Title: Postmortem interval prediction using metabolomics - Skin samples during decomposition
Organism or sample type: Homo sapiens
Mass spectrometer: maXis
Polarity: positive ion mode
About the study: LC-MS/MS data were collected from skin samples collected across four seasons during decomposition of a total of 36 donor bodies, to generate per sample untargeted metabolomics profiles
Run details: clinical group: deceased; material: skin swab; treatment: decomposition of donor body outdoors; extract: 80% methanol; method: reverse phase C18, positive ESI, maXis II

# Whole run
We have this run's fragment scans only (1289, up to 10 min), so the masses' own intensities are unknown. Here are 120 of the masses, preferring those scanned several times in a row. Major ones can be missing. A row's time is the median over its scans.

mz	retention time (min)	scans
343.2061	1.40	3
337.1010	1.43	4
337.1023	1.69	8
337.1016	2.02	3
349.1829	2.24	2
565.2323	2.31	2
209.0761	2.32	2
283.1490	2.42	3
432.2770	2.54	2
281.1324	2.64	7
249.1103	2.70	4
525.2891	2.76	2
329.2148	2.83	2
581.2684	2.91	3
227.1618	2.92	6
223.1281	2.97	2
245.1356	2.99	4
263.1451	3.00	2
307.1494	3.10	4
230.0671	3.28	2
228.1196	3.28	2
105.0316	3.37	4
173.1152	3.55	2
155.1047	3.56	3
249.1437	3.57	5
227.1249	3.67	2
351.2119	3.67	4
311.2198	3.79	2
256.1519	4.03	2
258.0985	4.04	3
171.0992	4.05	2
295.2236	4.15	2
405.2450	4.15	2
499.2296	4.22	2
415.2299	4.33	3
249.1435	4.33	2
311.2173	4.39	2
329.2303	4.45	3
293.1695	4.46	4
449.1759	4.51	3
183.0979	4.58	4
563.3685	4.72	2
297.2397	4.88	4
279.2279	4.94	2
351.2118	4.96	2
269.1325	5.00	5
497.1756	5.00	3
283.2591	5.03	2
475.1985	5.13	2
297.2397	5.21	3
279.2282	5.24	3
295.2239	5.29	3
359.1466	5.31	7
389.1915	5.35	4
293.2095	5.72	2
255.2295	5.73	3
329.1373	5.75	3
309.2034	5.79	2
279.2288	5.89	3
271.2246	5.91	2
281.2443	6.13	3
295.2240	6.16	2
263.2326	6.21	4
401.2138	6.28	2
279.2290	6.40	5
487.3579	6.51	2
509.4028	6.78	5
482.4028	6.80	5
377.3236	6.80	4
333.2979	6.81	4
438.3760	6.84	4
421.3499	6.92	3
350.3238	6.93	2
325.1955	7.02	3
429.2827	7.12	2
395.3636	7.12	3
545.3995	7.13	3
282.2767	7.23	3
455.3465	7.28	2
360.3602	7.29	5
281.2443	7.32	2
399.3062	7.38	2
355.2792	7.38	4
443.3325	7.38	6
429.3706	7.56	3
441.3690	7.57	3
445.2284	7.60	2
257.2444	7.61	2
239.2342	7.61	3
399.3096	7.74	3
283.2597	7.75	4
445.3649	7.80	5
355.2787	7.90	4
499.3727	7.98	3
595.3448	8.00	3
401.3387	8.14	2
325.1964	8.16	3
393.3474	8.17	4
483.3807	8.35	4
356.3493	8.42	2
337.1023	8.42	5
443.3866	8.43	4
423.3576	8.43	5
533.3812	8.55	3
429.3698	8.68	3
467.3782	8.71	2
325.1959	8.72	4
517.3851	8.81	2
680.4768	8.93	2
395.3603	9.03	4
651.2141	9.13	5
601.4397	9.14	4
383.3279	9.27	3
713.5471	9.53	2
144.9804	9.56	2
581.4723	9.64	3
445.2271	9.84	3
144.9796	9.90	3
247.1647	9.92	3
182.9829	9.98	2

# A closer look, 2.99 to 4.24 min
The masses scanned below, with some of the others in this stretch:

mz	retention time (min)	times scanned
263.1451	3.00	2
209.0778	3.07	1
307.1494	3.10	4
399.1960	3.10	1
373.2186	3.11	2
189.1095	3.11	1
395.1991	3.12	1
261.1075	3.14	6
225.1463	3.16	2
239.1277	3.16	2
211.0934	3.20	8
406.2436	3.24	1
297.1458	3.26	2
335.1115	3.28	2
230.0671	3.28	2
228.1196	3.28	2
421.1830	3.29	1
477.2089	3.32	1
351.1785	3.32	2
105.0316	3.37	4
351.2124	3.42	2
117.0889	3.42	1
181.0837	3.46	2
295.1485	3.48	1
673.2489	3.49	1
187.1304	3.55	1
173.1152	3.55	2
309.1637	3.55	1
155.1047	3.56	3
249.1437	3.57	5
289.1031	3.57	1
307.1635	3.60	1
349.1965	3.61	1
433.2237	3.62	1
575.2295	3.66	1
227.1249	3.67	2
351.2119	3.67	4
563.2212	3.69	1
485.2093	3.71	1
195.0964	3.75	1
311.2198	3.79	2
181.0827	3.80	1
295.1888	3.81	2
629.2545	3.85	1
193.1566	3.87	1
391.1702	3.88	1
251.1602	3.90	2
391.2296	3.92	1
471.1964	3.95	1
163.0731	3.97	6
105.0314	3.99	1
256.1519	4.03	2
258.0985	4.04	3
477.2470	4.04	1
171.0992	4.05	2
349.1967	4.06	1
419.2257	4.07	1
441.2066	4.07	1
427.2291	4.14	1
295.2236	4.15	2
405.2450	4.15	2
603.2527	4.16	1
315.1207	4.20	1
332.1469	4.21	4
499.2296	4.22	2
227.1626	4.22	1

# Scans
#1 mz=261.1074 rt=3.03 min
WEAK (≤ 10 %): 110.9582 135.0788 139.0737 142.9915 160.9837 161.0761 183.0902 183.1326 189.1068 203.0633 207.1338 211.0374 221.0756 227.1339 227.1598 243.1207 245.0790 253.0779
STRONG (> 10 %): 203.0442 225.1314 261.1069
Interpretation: Best ion formula, uncertain: C13H18NaO4+. Another ion of the same compound would help confirm this.

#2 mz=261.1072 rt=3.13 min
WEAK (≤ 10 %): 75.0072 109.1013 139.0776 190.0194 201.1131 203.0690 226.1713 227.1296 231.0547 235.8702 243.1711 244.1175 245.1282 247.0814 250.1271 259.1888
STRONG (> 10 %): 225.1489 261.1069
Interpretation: Best ion formula, uncertain: C13H18NaO4+. Another ion of the same compound would help confirm this.

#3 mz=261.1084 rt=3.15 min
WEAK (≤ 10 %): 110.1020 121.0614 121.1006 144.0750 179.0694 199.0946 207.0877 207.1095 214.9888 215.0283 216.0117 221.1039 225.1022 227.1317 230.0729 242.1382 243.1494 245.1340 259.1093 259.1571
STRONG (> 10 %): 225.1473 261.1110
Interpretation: Best ion formula, uncertain: C13H18NaO4+. Another ion of the same compound would help confirm this.

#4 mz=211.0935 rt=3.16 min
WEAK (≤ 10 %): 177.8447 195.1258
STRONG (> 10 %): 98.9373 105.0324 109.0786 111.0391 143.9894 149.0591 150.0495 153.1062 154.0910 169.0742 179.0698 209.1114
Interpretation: Likely 2-(2-Hydroxyethoxy)ethyl benzoate, O=C(OCCOCCO)c1ccccc1 (C11H14O4, [M+H]+). Class: Benzene and substituted derivatives. A better scan would help confirm this.
Structure candidates for C11H14O4 [M+H]+, most likely first: 77% 2-(2-Hydroxyethoxy)ethyl benzoate, O=C(OCCOCCO)c1ccccc1 | 23% something else

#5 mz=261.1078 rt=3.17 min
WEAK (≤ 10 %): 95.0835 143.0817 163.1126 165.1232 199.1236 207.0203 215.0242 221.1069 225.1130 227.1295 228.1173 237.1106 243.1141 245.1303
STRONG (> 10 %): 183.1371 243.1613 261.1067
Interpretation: Best ion formula, uncertain: C13H18NaO4+. Another ion of the same compound would help confirm this.

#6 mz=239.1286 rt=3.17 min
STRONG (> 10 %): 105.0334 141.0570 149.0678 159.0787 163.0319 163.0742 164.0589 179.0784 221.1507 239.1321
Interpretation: Ion formula C13H19O4+; adduct and structure open. A better scan would help confirm this.

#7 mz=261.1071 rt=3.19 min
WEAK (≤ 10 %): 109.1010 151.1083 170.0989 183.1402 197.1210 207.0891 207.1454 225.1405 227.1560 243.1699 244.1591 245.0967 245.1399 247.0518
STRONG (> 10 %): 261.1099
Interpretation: Best ion formula, uncertain: C13H18NaO4+. Another ion of the same compound would help confirm this.

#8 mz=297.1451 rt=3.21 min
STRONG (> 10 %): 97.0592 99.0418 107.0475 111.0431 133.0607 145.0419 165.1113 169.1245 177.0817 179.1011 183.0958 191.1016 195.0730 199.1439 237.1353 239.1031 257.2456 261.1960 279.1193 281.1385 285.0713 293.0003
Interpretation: Best ion formula, uncertain: C19H21O3+. A better scan would help confirm this. Some main peaks are unassigned, so the spectrum may be mixed.

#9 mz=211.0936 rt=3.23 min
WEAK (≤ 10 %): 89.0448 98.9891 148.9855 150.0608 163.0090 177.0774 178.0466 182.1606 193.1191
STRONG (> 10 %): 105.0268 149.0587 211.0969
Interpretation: Likely 2-(2-Hydroxyethoxy)ethyl benzoate, O=C(OCCOCCO)c1ccccc1 (C11H14O4, [M+H]+). Class: Benzene and substituted derivatives. A better scan would help confirm this.
Structure candidates for C11H14O4 [M+H]+, most likely first: 74% 2-(2-Hydroxyethoxy)ethyl benzoate, O=C(OCCOCCO)c1ccccc1 | 26% something else

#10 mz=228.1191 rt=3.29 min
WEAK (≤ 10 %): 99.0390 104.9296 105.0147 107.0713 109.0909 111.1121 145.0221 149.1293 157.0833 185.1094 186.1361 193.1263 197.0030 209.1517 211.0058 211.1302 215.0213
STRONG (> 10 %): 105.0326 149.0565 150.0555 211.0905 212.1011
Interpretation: Best ion formula, uncertain: C9H19NNaO4+. Another ion of the same compound would help confirm this.

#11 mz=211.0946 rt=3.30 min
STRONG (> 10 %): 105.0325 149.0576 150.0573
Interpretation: Best ion formula, uncertain: C11H15O4+. A better scan would help confirm this. Some main peaks are unassigned, so the spectrum may be mixed.

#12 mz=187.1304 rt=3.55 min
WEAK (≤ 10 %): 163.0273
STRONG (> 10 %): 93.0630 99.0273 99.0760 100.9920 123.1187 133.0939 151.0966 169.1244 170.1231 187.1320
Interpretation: Ion formula C10H19O3+; adduct and structure open. A better scan would help confirm this. Some main peaks are unassigned, so the spectrum may be mixed.

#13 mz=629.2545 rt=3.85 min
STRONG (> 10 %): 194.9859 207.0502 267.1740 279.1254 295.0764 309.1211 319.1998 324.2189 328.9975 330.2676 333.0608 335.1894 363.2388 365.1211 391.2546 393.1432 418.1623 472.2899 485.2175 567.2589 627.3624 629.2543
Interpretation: Ion C31H42NaO12+, likely [M+Na]+ of C31H42O12; structure open. Another ion of the same compound would help confirm this.

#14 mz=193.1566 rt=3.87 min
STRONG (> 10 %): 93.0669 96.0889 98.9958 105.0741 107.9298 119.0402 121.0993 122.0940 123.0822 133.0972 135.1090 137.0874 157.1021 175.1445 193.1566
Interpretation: Ion formula C13H21O+; adduct and structure open. A better scan would help confirm this. Some main peaks are unassigned, so the spectrum may be mixed.

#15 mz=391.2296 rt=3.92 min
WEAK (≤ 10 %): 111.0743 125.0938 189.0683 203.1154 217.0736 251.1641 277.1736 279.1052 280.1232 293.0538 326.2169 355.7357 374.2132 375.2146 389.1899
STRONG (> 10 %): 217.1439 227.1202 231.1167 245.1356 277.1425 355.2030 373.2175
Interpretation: Best ion formula, uncertain: C19H35O8+. A better scan would help confirm this.

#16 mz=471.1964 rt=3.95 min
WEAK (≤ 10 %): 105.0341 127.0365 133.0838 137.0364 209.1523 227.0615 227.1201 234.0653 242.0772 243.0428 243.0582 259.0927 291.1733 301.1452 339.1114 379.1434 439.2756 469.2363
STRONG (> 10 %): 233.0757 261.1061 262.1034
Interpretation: Best ion formula, uncertain: C24H32NaO8+. A better scan would help confirm this. Some main peaks are unassigned, so the spectrum may be mixed.

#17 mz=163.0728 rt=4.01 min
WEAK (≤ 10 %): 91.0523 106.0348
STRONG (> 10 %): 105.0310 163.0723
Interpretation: Ion formula C8H12NaO2+; adduct and structure open. A better scan would help confirm this.
Structure candidates for C8H12O2 [M+Na]+, most likely first: 7% 3-cyclopropyl-2-methylbut-2-enoic acid, CC(C(=O)O)=C(C)C1CC1 | 3% 1-methyl-3-methylidenecyclopentane-1-carboxylic acid, C=C1CCC(C)(C(=O)O)C1 | 90% something else

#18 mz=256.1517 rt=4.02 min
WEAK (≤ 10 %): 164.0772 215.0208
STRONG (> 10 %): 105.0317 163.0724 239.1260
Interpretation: Ion formula C13H22NO4+; adduct and structure open. A better scan would help confirm this. Some main peaks are unassigned, so the spectrum may be mixed.

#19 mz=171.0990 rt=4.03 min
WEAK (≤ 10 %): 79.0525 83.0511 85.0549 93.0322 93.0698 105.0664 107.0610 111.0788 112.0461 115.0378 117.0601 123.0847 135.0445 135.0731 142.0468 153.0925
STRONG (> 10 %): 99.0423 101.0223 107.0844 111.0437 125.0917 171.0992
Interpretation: Precursor loses C4H8 to 115.0378, C2H4O2 to 111.0788, CH2O2 + H2O to 107.0844.

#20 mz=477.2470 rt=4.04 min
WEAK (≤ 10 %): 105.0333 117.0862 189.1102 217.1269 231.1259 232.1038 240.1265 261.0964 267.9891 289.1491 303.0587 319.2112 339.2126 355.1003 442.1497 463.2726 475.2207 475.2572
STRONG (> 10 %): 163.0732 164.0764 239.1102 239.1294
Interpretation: Ion formula C26H37O8+; adduct and structure open. Another ion of the same compound would help confirm this. Some main peaks are unassigned, so the spectrum may be mixed.

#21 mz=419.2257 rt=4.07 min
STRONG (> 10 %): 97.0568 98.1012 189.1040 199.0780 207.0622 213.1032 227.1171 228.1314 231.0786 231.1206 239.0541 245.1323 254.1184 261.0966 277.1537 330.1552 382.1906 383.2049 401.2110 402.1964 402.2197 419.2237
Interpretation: Best ion formula, uncertain: C20H35O9+. A better scan would help confirm this. Some main peaks are unassigned, so the spectrum may be mixed.

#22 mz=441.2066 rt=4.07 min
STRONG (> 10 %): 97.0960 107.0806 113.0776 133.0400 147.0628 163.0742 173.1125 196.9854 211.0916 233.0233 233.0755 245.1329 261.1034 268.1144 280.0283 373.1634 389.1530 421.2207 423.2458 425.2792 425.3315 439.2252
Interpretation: Best ion formula, uncertain: C20H34NaO9+. Another ion of the same compound would help confirm this.

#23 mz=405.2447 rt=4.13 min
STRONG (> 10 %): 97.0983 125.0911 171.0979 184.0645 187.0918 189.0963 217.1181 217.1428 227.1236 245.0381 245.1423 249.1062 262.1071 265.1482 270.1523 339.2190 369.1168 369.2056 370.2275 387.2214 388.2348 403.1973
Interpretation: Best ion formula, uncertain: C20H37O8+. A better scan would help confirm this. Some main peaks are unassigned, so the spectrum may be mixed.

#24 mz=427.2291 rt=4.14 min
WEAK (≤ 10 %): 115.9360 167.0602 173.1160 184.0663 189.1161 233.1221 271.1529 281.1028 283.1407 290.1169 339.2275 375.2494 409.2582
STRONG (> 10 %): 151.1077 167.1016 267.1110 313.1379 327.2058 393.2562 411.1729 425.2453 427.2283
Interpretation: Ion formula C20H36NaO8+; adduct and structure open. Another ion of the same compound would help confirm this.

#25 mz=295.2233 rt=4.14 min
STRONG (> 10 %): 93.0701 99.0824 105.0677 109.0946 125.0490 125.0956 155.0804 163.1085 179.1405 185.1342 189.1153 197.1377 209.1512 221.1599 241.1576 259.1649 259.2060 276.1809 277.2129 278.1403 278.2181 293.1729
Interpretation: Ion formula C18H31O3+; adduct and structure open. A better scan would help confirm this. Some main peaks are unassigned, so the spectrum may be mixed.

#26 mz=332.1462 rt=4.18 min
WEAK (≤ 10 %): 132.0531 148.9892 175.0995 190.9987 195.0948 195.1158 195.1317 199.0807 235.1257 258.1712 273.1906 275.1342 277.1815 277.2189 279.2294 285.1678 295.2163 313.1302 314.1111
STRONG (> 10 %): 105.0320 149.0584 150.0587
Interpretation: Likely Diethylene glycol dibenzoate, O=C(OCCOCCOC(=O)c1ccccc1)c1ccccc1 (C18H18O5, [M+NH4]+). Class: Benzene and substituted derivatives. A better scan would help confirm this.
Structure candidates for C18H18O5 [M+NH4]+, most likely first: 86% Diethylene glycol dibenzoate, O=C(OCCOCCOC(=O)c1ccccc1)c1ccccc1 | 14% something else

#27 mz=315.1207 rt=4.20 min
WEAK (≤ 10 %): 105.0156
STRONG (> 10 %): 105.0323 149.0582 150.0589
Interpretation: Tentatively Diethylene glycol dibenzoate, O=C(OCCOCCOC(=O)c1ccccc1)c1ccccc1 (C18H18O5, [M+H]+). A better scan would help confirm this.
Structure candidates for C18H18O5 [M+H]+, most likely first: 50% Diethylene glycol dibenzoate, O=C(OCCOCCOC(=O)c1ccccc1)c1ccccc1 | 50% something else

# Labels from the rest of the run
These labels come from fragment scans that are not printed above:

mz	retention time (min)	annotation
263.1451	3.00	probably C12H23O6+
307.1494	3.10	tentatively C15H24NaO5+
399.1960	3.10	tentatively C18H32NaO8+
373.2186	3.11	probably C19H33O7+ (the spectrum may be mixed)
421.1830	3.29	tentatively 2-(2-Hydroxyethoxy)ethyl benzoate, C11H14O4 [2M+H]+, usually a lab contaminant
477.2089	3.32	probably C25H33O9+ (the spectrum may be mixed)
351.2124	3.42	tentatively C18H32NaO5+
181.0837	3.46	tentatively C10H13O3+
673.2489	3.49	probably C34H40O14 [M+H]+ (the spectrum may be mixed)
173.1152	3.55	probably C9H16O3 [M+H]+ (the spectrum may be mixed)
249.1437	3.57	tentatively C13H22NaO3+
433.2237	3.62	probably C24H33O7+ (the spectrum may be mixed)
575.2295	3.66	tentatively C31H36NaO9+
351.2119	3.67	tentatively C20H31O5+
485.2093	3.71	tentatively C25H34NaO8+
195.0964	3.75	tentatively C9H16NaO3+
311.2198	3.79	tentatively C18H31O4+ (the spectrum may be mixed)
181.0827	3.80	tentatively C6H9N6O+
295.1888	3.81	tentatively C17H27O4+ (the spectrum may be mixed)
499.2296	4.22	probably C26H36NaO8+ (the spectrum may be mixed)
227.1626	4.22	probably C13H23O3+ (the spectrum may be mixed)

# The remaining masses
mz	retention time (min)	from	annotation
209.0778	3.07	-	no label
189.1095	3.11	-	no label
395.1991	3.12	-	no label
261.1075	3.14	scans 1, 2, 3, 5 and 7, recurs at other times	tentatively C13H18NaO4+ (perhaps background, or a peak's tail)
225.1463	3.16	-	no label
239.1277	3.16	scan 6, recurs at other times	probably C13H19O4+ (perhaps background, or a peak's tail)
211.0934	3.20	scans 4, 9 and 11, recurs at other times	likely 2-(2-Hydroxyethoxy)ethyl benzoate, C11H14O4 [M+H]+, usually a lab contaminant (perhaps background, or a peak's tail)
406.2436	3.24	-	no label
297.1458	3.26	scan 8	tentatively C19H21O3+ (the spectrum may be mixed)
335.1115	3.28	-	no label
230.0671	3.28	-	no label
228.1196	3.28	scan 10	tentatively C9H19NNaO4+
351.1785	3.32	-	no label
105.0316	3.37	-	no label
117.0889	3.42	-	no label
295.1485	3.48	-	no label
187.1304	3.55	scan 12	probably C10H19O3+ (the spectrum may be mixed)
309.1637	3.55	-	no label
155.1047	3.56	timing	probably [M+H-H2O]+ of the molecule that gives 173.1152 (C9H16O3)
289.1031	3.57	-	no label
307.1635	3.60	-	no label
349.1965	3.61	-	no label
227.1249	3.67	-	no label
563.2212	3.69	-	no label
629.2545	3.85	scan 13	probably C31H42O12 [M+Na]+
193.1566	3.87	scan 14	probably C13H21O+ (the spectrum may be mixed)
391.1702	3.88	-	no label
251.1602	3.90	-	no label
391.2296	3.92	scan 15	tentatively C19H35O8+
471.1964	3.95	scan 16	tentatively C24H32NaO8+ (the spectrum may be mixed)
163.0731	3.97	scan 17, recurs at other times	probably C8H12NaO2+ (perhaps background, or a peak's tail)
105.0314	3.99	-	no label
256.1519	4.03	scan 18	probably C13H22NO4+ (the spectrum may be mixed)
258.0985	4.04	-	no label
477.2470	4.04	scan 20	probably C26H37O8+ (the spectrum may be mixed)
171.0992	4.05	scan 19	no label
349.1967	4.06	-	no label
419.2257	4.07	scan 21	tentatively C20H35O9+ (the spectrum may be mixed)
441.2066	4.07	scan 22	tentatively C20H34NaO9+
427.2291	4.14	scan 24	probably C20H36NaO8+
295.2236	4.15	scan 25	probably C18H31O3+ (the spectrum may be mixed)
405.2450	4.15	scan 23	tentatively C20H37O8+ (the spectrum may be mixed)
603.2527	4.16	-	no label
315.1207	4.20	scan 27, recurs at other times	tentatively Diethylene glycol dibenzoate, C18H18O5 [M+H]+, usually a lab contaminant (perhaps background, or a peak's tail)
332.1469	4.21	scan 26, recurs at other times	likely Diethylene glycol dibenzoate, C18H18O5 [M+NH4]+, usually a lab contaminant (perhaps background, or a peak's tail)

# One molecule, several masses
- At 3.55 min, 2 masses probably come from one molecule, C9H16O3: 173.1152 [M+H]+ and 155.1047 [M+H-H2O]+.